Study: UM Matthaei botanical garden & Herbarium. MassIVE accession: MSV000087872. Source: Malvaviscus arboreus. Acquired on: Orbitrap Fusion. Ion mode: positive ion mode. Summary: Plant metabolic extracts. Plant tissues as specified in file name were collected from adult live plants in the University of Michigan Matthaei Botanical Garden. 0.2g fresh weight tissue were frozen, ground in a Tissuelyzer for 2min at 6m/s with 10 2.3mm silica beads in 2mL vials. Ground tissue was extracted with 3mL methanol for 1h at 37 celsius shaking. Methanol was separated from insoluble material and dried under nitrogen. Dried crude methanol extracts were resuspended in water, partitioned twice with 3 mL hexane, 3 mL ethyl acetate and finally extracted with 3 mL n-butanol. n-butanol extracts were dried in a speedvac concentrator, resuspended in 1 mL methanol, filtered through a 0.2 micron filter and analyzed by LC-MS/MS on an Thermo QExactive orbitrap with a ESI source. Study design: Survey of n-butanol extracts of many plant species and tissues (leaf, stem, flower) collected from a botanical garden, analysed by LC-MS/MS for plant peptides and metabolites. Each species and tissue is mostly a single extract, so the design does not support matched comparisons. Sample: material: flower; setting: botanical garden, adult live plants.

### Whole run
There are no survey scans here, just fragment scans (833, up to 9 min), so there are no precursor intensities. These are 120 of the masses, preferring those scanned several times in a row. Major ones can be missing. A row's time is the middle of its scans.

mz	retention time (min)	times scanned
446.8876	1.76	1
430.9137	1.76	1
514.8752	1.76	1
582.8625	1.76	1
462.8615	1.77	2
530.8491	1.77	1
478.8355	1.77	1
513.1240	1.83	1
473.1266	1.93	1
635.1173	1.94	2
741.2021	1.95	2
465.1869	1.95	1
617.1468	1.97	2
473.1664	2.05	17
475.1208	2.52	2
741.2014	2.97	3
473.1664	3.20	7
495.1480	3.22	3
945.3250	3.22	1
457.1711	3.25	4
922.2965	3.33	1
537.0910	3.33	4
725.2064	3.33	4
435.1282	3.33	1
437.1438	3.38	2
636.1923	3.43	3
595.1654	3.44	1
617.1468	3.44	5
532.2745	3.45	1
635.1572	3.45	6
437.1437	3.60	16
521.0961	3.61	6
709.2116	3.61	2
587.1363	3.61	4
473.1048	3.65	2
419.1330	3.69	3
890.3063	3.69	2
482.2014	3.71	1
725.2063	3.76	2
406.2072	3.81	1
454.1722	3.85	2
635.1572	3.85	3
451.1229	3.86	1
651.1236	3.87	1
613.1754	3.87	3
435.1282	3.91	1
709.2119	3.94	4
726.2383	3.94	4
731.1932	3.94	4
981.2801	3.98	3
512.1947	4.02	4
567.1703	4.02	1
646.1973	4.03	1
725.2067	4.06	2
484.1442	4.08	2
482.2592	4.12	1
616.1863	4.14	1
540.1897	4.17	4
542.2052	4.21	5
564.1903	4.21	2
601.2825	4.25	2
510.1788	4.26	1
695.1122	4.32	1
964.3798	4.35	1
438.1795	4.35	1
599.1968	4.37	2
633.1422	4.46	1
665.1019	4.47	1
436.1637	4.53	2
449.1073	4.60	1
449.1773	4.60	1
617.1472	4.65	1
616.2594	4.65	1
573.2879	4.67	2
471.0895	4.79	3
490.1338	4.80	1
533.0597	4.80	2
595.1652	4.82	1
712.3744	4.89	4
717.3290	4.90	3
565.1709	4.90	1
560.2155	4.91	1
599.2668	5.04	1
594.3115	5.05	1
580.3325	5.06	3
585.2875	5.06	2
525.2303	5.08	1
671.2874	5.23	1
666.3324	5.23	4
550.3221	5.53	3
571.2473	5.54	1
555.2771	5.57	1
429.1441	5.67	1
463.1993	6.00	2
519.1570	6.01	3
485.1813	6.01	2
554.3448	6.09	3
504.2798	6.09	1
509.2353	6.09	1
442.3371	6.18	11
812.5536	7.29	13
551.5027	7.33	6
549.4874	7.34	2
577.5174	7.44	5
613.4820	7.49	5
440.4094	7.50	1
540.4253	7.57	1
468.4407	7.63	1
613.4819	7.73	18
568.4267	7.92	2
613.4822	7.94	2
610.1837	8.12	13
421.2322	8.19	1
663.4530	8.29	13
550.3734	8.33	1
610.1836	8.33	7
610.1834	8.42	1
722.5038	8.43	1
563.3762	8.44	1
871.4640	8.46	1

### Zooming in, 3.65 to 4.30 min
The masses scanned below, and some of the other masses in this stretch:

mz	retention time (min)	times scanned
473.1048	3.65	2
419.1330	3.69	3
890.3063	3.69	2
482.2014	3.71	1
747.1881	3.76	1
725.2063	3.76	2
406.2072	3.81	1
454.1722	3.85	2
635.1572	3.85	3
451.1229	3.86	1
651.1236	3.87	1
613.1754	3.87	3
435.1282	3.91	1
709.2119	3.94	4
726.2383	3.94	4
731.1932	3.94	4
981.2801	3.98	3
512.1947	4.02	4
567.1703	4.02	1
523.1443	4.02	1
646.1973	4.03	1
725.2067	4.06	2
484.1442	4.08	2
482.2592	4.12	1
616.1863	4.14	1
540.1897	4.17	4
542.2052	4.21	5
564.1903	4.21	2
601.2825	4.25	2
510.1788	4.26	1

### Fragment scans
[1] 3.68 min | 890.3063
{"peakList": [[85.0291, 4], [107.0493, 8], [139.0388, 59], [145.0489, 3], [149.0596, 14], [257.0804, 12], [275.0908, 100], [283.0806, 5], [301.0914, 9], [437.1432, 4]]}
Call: Likely OCC1OC(Oc2cc(O)c3c(c2)OC(c2ccc(O)cc2)C(O)C3)C(O)C(O)C1O or a close isomer (C21H24O10, [2M+NH4]+). Class: Flavonoids. This ion alone may not settle the call.
Annotated peaks:
85.0291 C4H5O2+
107.0493 C7H7O+
139.0388 C7H7O3+
149.0596 C9H9O2+
257.0804 C15H13O4+
275.0908 C15H15O5+
283.0806 C13H15O7+
301.0914 C13H17O8+

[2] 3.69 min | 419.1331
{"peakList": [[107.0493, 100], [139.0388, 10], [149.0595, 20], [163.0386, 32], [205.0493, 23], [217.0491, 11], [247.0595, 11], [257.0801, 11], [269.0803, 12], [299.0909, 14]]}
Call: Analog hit: Nothofagin | O=C(CCc1ccc(O)cc1)c1c(O)cc(O)c(C2OC(CO)C(O)C(O)C2O)c1O | [M+H]+ | delta -18.0106 | -H2O. Ion formula C21H23O9+. Reads as water lost: an anhydro form, or an in-source dehydration ion of the same compound. The link is tentative.
Annotated peaks:
107.0493 C7H7O+
139.0388 C7H7O3+
149.0595 C9H9O2+
163.0386 C9H7O3+
205.0493 C11H9O4+
217.0491 C12H9O4+
247.0595 C13H11O5+
257.0801 C15H13O4+
269.0803 C16H13O4+
299.0909 C17H15O5+

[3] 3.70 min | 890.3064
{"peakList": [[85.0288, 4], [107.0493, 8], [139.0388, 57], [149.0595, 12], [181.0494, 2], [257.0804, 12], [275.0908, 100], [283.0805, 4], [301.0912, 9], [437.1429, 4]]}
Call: Likely OCC1OC(Oc2cc(O)c3c(c2)OC(c2ccc(O)cc2)C(O)C3)C(O)C(O)C1O or a close isomer (C21H24O10, [2M+NH4]+). Class: Flavonoids. This ion alone may not settle the call.
Annotated peaks:
85.0288 C4H5O2+
107.0493 C7H7O+
139.0388 C7H7O3+
149.0595 C9H9O2+
257.0804 C15H13O4+
275.0908 C15H15O5+
283.0805 C13H15O7+
301.0912 C13H17O8+
437.1429 C21H25O10+

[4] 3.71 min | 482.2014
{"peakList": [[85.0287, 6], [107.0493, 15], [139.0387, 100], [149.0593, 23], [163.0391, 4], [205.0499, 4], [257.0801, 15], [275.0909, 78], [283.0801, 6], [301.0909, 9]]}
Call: Tentative composition C19H36N3O7S2+. This scan alone may not settle the call.
Annotated peaks:
85.0287 C4H5O2+
107.0493 C7H7O+
139.0387 C7H7O3+
149.0593 C9H9O2+
275.0909 C7H19N2O7S+
301.0909 C17H17O3S+

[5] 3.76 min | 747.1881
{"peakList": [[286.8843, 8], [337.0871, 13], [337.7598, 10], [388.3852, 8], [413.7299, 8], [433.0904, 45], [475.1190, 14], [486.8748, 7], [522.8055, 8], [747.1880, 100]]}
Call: Tentative composition C36H36NaO16+.

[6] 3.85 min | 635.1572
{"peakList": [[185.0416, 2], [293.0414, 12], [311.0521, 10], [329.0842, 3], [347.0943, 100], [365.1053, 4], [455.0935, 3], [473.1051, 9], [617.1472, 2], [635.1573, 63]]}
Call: Ion C27H32NaO16+, likely [M+Na]+ of C27H32O16; structure open.
Annotated peaks:
293.0414 C15H10NaO5+
311.0521 C15H12NaO6+
347.0943 C12H20NaO10+
473.1051 C21H22NaO11+
635.1573 C27H32NaO16+ (precursor)

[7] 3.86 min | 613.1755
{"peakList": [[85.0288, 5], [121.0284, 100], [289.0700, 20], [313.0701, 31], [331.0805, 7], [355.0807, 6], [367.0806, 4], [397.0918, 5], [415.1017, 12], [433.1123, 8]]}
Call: Comes out with scan 6, and together they fit one molecule, C27H32O16, as [M+Na]+ there and [M+H]+ here. That would make the ion C27H33O16+.
Annotated peaks:
85.0288 C4H5O2+
121.0284 C7H5O2+
289.0700 C15H13O6+
313.0701 C17H13O6+
331.0805 C17H15O7+
355.0807 C19H15O7+
415.1017 C21H19O9+
433.1123 C21H21O10+

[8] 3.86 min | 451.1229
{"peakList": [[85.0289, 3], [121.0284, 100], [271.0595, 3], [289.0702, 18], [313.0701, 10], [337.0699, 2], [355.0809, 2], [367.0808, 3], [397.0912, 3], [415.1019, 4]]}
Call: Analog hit: Phloridzin | O=C(CCc1ccc(O)cc1)c1c(O)cc(O)cc1OC1OC(CO)C(O)C(O)C1O | [M+H]+ | delta +13.9793 | +O -H2. Likely C21H22O11, observed as [M+H]+. Most simply CH2 oxidized to a carbonyl, position undetermined. The formula is firmer than the structure.
Annotated peaks:
85.0289 C4H5O2+
121.0284 C7H5O2+
289.0702 C15H13O6+
313.0701 C17H13O6+
355.0809 C19H15O7+
367.0808 C20H15O7+
397.0912 C21H17O8+ (3 H2O lost)
415.1019 C21H19O9+ (2 H2O lost)

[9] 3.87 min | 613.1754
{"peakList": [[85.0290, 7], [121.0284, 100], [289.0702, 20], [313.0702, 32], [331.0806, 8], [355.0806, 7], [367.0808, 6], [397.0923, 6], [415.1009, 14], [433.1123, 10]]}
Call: Comes out with scan 6, and the two masses fit one molecule, C27H32O16, as [M+Na]+ there and [M+H]+ here. The ion is then C27H33O16+.
Annotated peaks:
85.0290 C4H5O2+
121.0284 C7H5O2+
289.0702 C15H13O6+
313.0702 C17H13O6+
331.0806 C17H15O7+
355.0806 C19H15O7+
415.1009 C21H19O9+
433.1123 C21H21O10+

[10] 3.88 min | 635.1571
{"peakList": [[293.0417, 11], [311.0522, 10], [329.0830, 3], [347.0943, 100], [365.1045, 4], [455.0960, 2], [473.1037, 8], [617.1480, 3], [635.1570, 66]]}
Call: Ion C27H32NaO16+, likely [M+Na]+ of C27H32O16; structure open.
Annotated peaks:
293.0417 C15H10NaO5+
311.0522 C15H12NaO6+
347.0943 C12H20NaO10+
473.1037 C21H22NaO11+
635.1570 C27H32NaO16+ (precursor)

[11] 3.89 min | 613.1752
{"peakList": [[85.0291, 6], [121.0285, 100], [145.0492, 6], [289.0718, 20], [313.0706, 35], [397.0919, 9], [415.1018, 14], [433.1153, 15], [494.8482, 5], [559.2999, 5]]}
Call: Comes out with scan 6, and the two masses fit one molecule, C27H32O16, as [M+Na]+ there and [M+H]+ here. So this ion is probably C27H33O16+.
Annotated peaks:
85.0291 C4H5O2+
121.0285 C7H5O2+
145.0492 C6H9O4+
289.0718 C15H13O6+
313.0706 C17H13O6+
415.1018 C21H19O9+
433.1153 C21H21O10+

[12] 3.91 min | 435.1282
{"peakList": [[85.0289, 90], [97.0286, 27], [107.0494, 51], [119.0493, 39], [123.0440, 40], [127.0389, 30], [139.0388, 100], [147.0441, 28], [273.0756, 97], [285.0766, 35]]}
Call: The ion is C21H23O10+.
Annotated peaks:
85.0289 C4H5O2+
97.0286 C5H5O2+
107.0494 C7H7O+
119.0493 C8H7O+
123.0440 C7H7O2+
127.0389 C6H7O3+
139.0388 C7H7O3+
147.0441 C9H7O2+
273.0756 C15H13O5+
285.0766 C16H13O5+

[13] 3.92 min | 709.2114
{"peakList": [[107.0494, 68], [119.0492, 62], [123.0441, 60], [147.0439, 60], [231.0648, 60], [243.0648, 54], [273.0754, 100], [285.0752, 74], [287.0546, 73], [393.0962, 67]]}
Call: Ion C36H37O15+, likely [M+H]+ of C36H36O15; structure open. Class: Flavonoids.
Annotated peaks:
107.0494 C7H7O+
119.0492 C8H7O+
123.0441 C7H7O2+
147.0439 C9H7O2+
231.0648 C13H11O4+
243.0648 C14H11O4+
273.0754 C15H13O5+
285.0752 C16H13O5+
287.0546 C15H11O6+
393.0962 C22H17O7+
Structure candidates for C36H36O15 [M+H]+, most likely first:
OCC1OC(OC2C(c3ccc(O)cc3)Oc3cc(O)cc(O)c3C2c2c(O)cc(O)c3c2OC(c2ccc(O)cc2)C(O)C3)C(O)C(O)C1O (in silico) (0.06)
OCC1OC(OC2Cc3c(O)cc(O)c(C4c5c(O)cc(O)cc5OC(c5ccc(O)cc5)C4O)c3OC2c2ccc(O)cc2)C(O)C(O)C1O (in silico) (0.05)
something else (0.89)

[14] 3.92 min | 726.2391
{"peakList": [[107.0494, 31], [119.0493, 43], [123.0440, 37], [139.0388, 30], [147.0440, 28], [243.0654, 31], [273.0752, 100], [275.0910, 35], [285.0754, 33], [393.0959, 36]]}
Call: Comes out with scan 13, and together they fit one molecule, C36H36O15, as [M+H]+ there and [M+NH4]+ here. The ion is then C36H40NO15+.
Annotated peaks:
107.0494 C7H7O+
119.0493 C8H7O+
123.0440 C7H7O2+
139.0388 C7H7O3+
147.0440 C9H7O2+
243.0654 C14H11O4+
273.0752 C15H13O5+
275.0910 C15H15O5+
285.0754 C16H13O5+
393.0959 C22H17O7+

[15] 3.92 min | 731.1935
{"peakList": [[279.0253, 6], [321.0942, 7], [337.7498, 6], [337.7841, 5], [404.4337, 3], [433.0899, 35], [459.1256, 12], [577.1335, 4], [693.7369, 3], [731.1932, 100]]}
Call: Appears at about the same time as scan 13, and together they fit one molecule, C36H36O15, as [M+H]+ there and [M+Na]+ here. So this ion is probably C36H36NaO15+.
Annotated peaks:
279.0253 C14H8NaO5+
321.0942 C14H18NaO7+
433.0899 C22H18NaO8+
459.1256 C21H24NaO10+
731.1932 C36H36NaO15+ (precursor)
Structure candidates for C36H36O15 [M+Na]+, most likely first:
OCC1OC(OC2Cc3c(O)cc(O)c(C4c5c(O)cc(O)cc5OC(c5ccc(O)cc5)C4O)c3OC2c2ccc(O)cc2)C(O)C(O)C1O (in silico) (0.13)
something else (0.87)

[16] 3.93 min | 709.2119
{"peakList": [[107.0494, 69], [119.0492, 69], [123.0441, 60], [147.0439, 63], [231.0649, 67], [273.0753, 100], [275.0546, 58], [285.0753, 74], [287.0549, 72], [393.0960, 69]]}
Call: Ion C36H37O15+, likely [M+H]+ of C36H36O15; structure open. Class: Flavonoids.
Annotated peaks:
107.0494 C7H7O+
119.0492 C8H7O+
123.0441 C7H7O2+
147.0439 C9H7O2+
231.0649 C13H11O4+
273.0753 C15H13O5+
275.0546 C14H11O6+
285.0753 C16H13O5+
287.0549 C15H11O6+
393.0960 C22H17O7+
Structure candidates for C36H36O15 [M+H]+, most likely first:
OCC1OC(OC2C(c3ccc(O)cc3)Oc3cc(O)cc(O)c3C2c2c(O)cc(O)c3c2OC(c2ccc(O)cc2)C(O)C3)C(O)C(O)C1O (in silico) (0.06)
OCC1OC(OC2Cc3c(O)cc(O)c(C4c5c(O)cc(O)cc5OC(c5ccc(O)cc5)C4O)c3OC2c2ccc(O)cc2)C(O)C(O)C1O (in silico) (0.05)
something else (0.89)

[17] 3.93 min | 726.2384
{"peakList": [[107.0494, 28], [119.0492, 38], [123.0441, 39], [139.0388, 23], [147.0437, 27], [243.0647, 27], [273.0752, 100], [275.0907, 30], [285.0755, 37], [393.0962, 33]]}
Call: Appears at about the same time as scan 13, and the two masses fit one molecule, C36H36O15, as [M+H]+ there and [M+NH4]+ here. So this ion is probably C36H40NO15+.
Annotated peaks:
107.0494 C7H7O+
119.0492 C8H7O+
123.0441 C7H7O2+
139.0388 C7H7O3+
147.0437 C9H7O2+
243.0647 C14H11O4+
273.0752 C15H13O5+
275.0907 C15H15O5+
285.0755 C16H13O5+
393.0962 C22H17O7+

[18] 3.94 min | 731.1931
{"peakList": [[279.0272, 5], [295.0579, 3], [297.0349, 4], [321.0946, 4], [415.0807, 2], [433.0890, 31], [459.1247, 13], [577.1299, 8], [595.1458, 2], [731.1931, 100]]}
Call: Appears at about the same time as scan 13, and together they fit one molecule, C36H36O15, as [M+H]+ there and [M+Na]+ here. That would make the ion C36H36NaO15+.
Annotated peaks:
279.0272 C14H8NaO5+
295.0579 C15H12NaO5+
321.0946 C14H18NaO7+
433.0890 C22H18NaO8+
459.1247 C21H24NaO10+
577.1299 C28H26NaO12+
731.1931 C36H36NaO15+ (precursor)
Structure candidates for C36H36O15 [M+Na]+, most likely first:
OCC1OC(OC2Cc3c(O)cc(O)c(C4c5c(O)cc(O)cc5OC(c5ccc(O)cc5)C4O)c3OC2c2ccc(O)cc2)C(O)C(O)C1O (in silico) (0.13)
something else (0.87)

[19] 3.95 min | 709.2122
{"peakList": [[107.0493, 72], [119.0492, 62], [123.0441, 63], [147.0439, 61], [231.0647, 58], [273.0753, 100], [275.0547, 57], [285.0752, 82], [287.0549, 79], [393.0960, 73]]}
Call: Ion C36H37O15+, likely [M+H]+ of C36H36O15; structure open. Class: Flavonoids.
Annotated peaks:
107.0493 C7H7O+
119.0492 C8H7O+
123.0441 C7H7O2+
147.0439 C9H7O2+
231.0647 C13H11O4+
273.0753 C15H13O5+
275.0547 C14H11O6+
285.0752 C16H13O5+
287.0549 C15H11O6+
393.0960 C22H17O7+
Structure candidates for C36H36O15 [M+H]+, most likely first:
OCC1OC(OC2C(c3ccc(O)cc3)Oc3cc(O)cc(O)c3C2c2c(O)cc(O)c3c2OC(c2ccc(O)cc2)C(O)C3)C(O)C(O)C1O (in silico) (0.06)
OCC1OC(OC2Cc3c(O)cc(O)c(C4c5c(O)cc(O)cc5OC(c5ccc(O)cc5)C4O)c3OC2c2ccc(O)cc2)C(O)C(O)C1O (in silico) (0.05)
something else (0.89)

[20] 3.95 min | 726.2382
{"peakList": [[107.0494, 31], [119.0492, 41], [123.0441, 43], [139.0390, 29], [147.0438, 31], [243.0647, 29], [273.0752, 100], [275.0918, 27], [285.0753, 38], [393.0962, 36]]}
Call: Appears at about the same time as scan 13, and together they fit one molecule, C36H36O15, as [M+H]+ there and [M+NH4]+ here. The ion is then C36H40NO15+.
Annotated peaks:
107.0494 C7H7O+
119.0492 C8H7O+
123.0441 C7H7O2+
139.0390 C7H7O3+
147.0438 C9H7O2+
243.0647 C14H11O4+
273.0752 C15H13O5+
275.0918 C15H15O5+
285.0753 C16H13O5+
393.0962 C22H17O7+

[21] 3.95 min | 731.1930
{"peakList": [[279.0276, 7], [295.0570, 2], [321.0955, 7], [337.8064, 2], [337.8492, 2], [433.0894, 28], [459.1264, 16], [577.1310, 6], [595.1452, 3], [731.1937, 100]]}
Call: Elutes with scan 13, and together they fit one molecule, C36H36O15, as [M+H]+ there and [M+Na]+ here. So this ion is probably C36H36NaO15+.
Annotated peaks:
295.0570 C15H12NaO5+
433.0894 C22H18NaO8+
459.1264 C21H24NaO10+
577.1310 C28H26NaO12+
731.1937 C36H36NaO15+ (precursor)
Structure candidates for C36H36O15 [M+Na]+, most likely first:
OCC1OC(OC2Cc3c(O)cc(O)c(C4c5c(O)cc(O)cc5OC(c5ccc(O)cc5)C4O)c3OC2c2ccc(O)cc2)C(O)C(O)C1O (in silico) (0.13)
something else (0.87)

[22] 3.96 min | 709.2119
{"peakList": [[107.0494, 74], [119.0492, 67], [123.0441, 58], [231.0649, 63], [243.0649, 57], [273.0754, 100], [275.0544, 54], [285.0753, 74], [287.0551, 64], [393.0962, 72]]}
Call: Ion C36H37O15+, likely [M+H]+ of C36H36O15; structure open. Class: Flavonoids.
Annotated peaks:
107.0494 C7H7O+
119.0492 C8H7O+
123.0441 C7H7O2+
231.0649 C13H11O4+
243.0649 C14H11O4+
273.0754 C15H13O5+
275.0544 C14H11O6+
285.0753 C16H13O5+
287.0551 C15H11O6+
393.0962 C22H17O7+
Structure candidates for C36H36O15 [M+H]+, most likely first:
OCC1OC(OC2C(c3ccc(O)cc3)Oc3cc(O)cc(O)c3C2c2c(O)cc(O)c3c2OC(c2ccc(O)cc2)C(O)C3)C(O)C(O)C1O (in silico) (0.06)
OCC1OC(OC2Cc3c(O)cc(O)c(C4c5c(O)cc(O)cc5OC(c5ccc(O)cc5)C4O)c3OC2c2ccc(O)cc2)C(O)C(O)C1O (in silico) (0.05)
something else (0.89)

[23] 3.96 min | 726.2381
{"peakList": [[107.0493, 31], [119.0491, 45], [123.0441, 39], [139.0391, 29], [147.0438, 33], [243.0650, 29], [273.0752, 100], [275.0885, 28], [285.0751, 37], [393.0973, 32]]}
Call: Elutes with scan 13, and the two masses fit one molecule, C36H36O15, as [M+H]+ there and [M+NH4]+ here. The ion is then C36H40NO15+.
Annotated peaks:
107.0493 C7H7O+
119.0491 C8H7O+
123.0441 C7H7O2+
139.0391 C7H7O3+
147.0438 C9H7O2+
243.0650 C14H11O4+
273.0752 C15H13O5+
285.0751 C16H13O5+
393.0973 C22H17O7+

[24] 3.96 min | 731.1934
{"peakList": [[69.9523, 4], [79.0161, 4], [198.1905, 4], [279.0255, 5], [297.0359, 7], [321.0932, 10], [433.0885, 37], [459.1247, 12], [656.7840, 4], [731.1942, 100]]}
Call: Elutes with scan 13, and together they fit one molecule, C36H36O15, as [M+H]+ there and [M+Na]+ here. The ion is then C36H36NaO15+.
Annotated peaks:
79.0161 C3H4NaO+
279.0255 C14H8NaO5+
297.0359 C14H10NaO6+
321.0932 C14H18NaO7+
433.0885 C22H18NaO8+
459.1247 C21H24NaO10+
731.1942 C36H36NaO15+ (precursor)
Structure candidates for C36H36O15 [M+Na]+, most likely first:
OCC1OC(OC2Cc3c(O)cc(O)c(C4c5c(O)cc(O)cc5OC(c5ccc(O)cc5)C4O)c3OC2c2ccc(O)cc2)C(O)C(O)C1O (in silico) (0.13)
something else (0.87)

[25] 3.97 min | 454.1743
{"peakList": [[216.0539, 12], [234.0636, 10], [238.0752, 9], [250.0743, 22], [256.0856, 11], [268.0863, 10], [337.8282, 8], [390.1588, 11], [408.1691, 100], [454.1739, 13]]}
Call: Precursor loses CH2O2 to 408.1691, CH2O2 + H2O to 390.1588. Candidate ion formulas, none certain: C21H29ClN3O6+ 0.11. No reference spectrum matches.

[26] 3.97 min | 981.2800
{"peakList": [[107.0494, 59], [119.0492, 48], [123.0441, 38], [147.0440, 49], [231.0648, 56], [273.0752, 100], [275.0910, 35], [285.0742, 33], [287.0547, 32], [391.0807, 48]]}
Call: Ion C51H49O20+, likely [M+H]+ of C51H48O20; structure open. Class: Flavonoids.
Annotated peaks:
107.0494 C7H7O+
119.0492 C8H7O+
123.0441 C7H7O2+
147.0440 C9H7O2+
231.0648 C13H11O4+
273.0752 C15H13O5+
275.0910 C15H15O5+
287.0547 C15H11O6+
391.0807 C22H15O7+

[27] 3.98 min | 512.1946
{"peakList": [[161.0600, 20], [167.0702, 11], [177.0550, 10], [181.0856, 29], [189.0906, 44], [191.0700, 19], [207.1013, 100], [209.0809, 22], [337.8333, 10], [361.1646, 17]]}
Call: Tentative composition C24H34NO9S+.
Annotated peaks:
161.0600 C10H9O2+
167.0702 C9H11O3+
177.0550 C10H9O3+
181.0856 C10H13O3+
189.0906 C12H13O2+
191.0700 C11H11O3+
207.1013 C12H15O3+
209.0809 C11H13O4+
361.1646 C20H25O6+

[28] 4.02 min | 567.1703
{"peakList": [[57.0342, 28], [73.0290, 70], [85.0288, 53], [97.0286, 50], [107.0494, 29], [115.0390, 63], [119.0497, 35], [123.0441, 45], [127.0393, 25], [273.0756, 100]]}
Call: Tentative composition C26H31O14+.
Annotated peaks:
57.0342 C3H5O+
73.0290 C3H5O2+
85.0288 C4H5O2+
97.0286 C5H5O2+
107.0494 C7H7O+
115.0390 C5H7O3+
119.0497 C8H7O+
123.0441 C7H7O2+
127.0393 C6H7O3+
273.0756 C15H13O5+

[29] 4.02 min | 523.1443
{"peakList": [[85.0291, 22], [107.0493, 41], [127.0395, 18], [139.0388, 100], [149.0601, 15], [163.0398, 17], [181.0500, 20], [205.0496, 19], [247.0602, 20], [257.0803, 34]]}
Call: Ion C24H27O13+, likely [M+H]+ of C24H26O13; structure open. Class: Flavonoids.
Annotated peaks:
85.0291 C4H5O2+
107.0493 C7H7O+
127.0395 C6H7O3+
139.0388 C7H7O3+
149.0601 C9H9O2+
163.0398 C9H7O3+
181.0500 C9H9O4+
205.0496 C11H9O4+
247.0602 C13H11O5+
257.0803 C15H13O4+
Structure candidates for C24H26O13 [M+H]+, most likely first:
O=C(O)CC(=O)OCC1OC(Oc2cc(O)c3c(c2)OC(c2ccc(O)cc2)C(O)C3)C(O)C(O)C1O (in silico) (0.11)
O=C(O)CC(=O)OCC1OC(OC2Cc3c(O)cc(O)cc3OC2c2ccc(O)cc2)C(O)C(O)C1O (in silico) (0.05)
O=C(O)CC(=O)OCC1OC(Oc2cc(O)cc3c2CC(O)C(c2ccc(O)cc2)O3)C(O)C(O)C1O (in silico) (0.05)
something else (0.79)

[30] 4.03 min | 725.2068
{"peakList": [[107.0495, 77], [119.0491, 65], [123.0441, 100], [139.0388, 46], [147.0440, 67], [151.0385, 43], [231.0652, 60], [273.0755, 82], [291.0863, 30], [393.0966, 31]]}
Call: Ion C36H37O16+, likely [M+H]+ of C36H36O16; structure open. Class: Flavonoids.
Annotated peaks:
107.0495 C7H7O+
119.0491 C8H7O+
123.0441 C7H7O2+
139.0388 C7H7O3+
147.0440 C9H7O2+
151.0385 C8H7O3+
231.0652 C13H11O4+
273.0755 C15H13O5+
291.0863 C15H15O6+
393.0966 C22H17O7+
Structure candidates for C36H36O16 [M+H]+, most likely first:
OCC1OC(OC2Cc3c(O)cc(O)c(C4c5c(O)cc(O)cc5OC(c5ccc(O)cc5)C4O)c3OC2c2ccc(O)c(O)c2)C(O)C(O)C1O (0.09)
OCC1OC(OC2C(c3ccc(O)cc3)Oc3cc(O)cc(O)c3C2c2c(O)cc(O)c3c2OC(c2ccc(O)c(O)c2)C(O)C3)C(O)C(O)C1O (0.04)
something else (0.87)

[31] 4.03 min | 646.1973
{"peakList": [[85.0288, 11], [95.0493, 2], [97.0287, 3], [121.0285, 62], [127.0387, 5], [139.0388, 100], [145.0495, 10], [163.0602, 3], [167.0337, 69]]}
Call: The ion is C27H36NO17+.
Annotated peaks:
85.0288 C4H5O2+
121.0285 C7H5O2+
127.0387 C6H7O3+
139.0388 C7H7O3+
145.0495 C6H9O4+
167.0337 C8H7O4+

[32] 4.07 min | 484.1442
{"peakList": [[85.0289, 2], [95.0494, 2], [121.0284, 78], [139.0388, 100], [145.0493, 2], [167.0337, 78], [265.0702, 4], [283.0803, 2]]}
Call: Ion C21H26NO12+, likely [M+NH4]+ of C21H22O12; structure open.
Annotated peaks:
121.0284 C7H5O2+
139.0388 C7H7O3+
167.0337 C8H7O4+
265.0702 C13H13O6+

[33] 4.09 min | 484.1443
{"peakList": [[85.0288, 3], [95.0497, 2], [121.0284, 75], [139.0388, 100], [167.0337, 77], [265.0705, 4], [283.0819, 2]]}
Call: Ion C21H26NO12+, likely [M+NH4]+ of C21H22O12; structure open.
Annotated peaks:
121.0284 C7H5O2+
139.0388 C7H7O3+
167.0337 C8H7O4+

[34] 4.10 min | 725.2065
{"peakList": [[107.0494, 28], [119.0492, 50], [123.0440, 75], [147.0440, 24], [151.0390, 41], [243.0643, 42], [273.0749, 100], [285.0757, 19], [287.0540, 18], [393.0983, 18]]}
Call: Ion C36H37O16+, likely [M+H]+ of C36H36O16; structure open. Class: Flavonoids.
Annotated peaks:
107.0494 C7H7O+
119.0492 C8H7O+
123.0440 C7H7O2+
147.0440 C9H7O2+
151.0390 C8H7O3+
243.0643 C14H11O4+
273.0749 C15H13O5+
285.0757 C16H13O5+
287.0540 C15H11O6+
393.0983 C22H17O7+
Structure candidates for C36H36O16 [M+H]+, most likely first:
OCC1OC(OC2Cc3c(O)cc(O)c(C4c5c(O)cc(O)cc5OC(c5ccc(O)cc5)C4O)c3OC2c2ccc(O)c(O)c2)C(O)C(O)C1O (0.09)
OCC1OC(OC2C(c3ccc(O)cc3)Oc3cc(O)cc(O)c3C2c2c(O)cc(O)c3c2OC(c2ccc(O)c(O)c2)C(O)C3)C(O)C(O)C1O (0.04)
something else (0.87)

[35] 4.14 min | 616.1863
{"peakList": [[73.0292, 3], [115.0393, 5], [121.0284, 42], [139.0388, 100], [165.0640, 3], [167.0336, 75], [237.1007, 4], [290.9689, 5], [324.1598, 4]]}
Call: Tentative composition C26H34NO16+.
Annotated peaks:
115.0393 C5H7O3+
121.0284 C7H5O2+
139.0388 C7H7O3+
167.0336 C8H7O4+

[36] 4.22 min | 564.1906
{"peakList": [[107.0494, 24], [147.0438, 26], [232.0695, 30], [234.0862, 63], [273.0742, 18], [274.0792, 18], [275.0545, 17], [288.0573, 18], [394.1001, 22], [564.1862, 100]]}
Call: Fragments with one fitting formula: 107.0494 C7H7O+. No formula scored well. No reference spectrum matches.

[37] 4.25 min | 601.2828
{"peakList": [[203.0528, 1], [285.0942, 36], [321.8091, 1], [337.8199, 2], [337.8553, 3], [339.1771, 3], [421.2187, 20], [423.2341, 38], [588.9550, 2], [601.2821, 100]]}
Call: Ion C27H46NaO13+, likely [M+Na]+ of C27H46O13; structure open.
Annotated peaks:
285.0942 C11H18NaO7+
339.1771 C16H28NaO6+
421.2187 C21H34NaO7+
423.2341 C21H36NaO7+
601.2821 C27H46NaO13+ (precursor)

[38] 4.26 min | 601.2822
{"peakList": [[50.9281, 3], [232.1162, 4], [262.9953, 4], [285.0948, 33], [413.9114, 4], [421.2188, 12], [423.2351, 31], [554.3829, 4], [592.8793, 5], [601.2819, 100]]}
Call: Ion C27H46NaO13+, likely [M+Na]+ of C27H46O13; structure open.
Annotated peaks:
285.0948 C11H18NaO7+
421.2188 C21H34NaO7+
423.2351 C21H36NaO7+
601.2819 C27H46NaO13+ (precursor)

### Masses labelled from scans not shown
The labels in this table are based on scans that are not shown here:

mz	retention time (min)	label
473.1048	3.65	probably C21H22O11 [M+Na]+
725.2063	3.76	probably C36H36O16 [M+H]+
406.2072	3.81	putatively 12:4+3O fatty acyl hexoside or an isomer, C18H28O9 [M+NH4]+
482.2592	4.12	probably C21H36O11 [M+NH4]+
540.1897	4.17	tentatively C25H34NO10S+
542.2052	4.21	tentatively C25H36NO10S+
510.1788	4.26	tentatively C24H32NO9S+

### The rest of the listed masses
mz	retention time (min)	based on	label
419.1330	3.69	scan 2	C21H23O9+
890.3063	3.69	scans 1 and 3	likely OCC1OC(Oc2cc(O)c3c(c2)OC(c2ccc(O)cc2)C(O)C3)C(O)C(O)C1O or an isomer, C21H24O10 [2M+NH4]+
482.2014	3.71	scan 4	tentatively C19H36N3O7S2+
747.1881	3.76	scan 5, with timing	probably [M+Na]+ of the molecule that gives 725.2063 (C36H36O16)
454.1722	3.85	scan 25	no label
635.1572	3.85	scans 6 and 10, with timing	probably [M+Na]+ of the molecule that gives 613.1754 (C27H32O16)
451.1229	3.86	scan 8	probably C21H22O11 [M+H]+
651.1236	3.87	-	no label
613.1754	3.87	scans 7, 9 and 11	probably C27H32O16 [M+H]+
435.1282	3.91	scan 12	C21H23O10+
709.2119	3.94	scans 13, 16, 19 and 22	probably C36H36O15 [M+H]+
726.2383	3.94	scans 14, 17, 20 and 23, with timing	probably [M+NH4]+ of the molecule that gives 709.2119 (C36H36O15)
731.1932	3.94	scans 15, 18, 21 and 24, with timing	probably [M+Na]+ of the molecule that gives 709.2119 (C36H36O15)
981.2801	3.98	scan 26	probably C51H48O20 [M+H]+
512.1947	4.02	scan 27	tentatively C24H34NO9S+
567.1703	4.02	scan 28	tentatively C26H31O14+
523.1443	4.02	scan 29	probably C24H26O13 [M+H]+
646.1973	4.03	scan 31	C27H36NO17+
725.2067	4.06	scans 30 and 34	probably C36H36O16 [M+H]+
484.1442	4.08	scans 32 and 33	probably C21H22O12 [M+NH4]+
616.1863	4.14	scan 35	tentatively C26H34NO16+
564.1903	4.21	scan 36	no label
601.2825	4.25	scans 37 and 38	probably C27H46O13 [M+Na]+

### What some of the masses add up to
- At 3.76 min, 2 masses probably come from one molecule, C36H36O16: 725.2063 [M+H]+ and 747.1881 [M+Na]+.
- At 3.87 min, 2 masses probably come from one molecule, C27H32O16: 613.1754 [M+H]+ and 635.1572 [M+Na]+.
- At 3.94 min, 3 masses probably come from one molecule, C36H36O15: 709.2119 [M+H]+, 731.1932 [M+Na]+ and 726.2383 [M+NH4]+.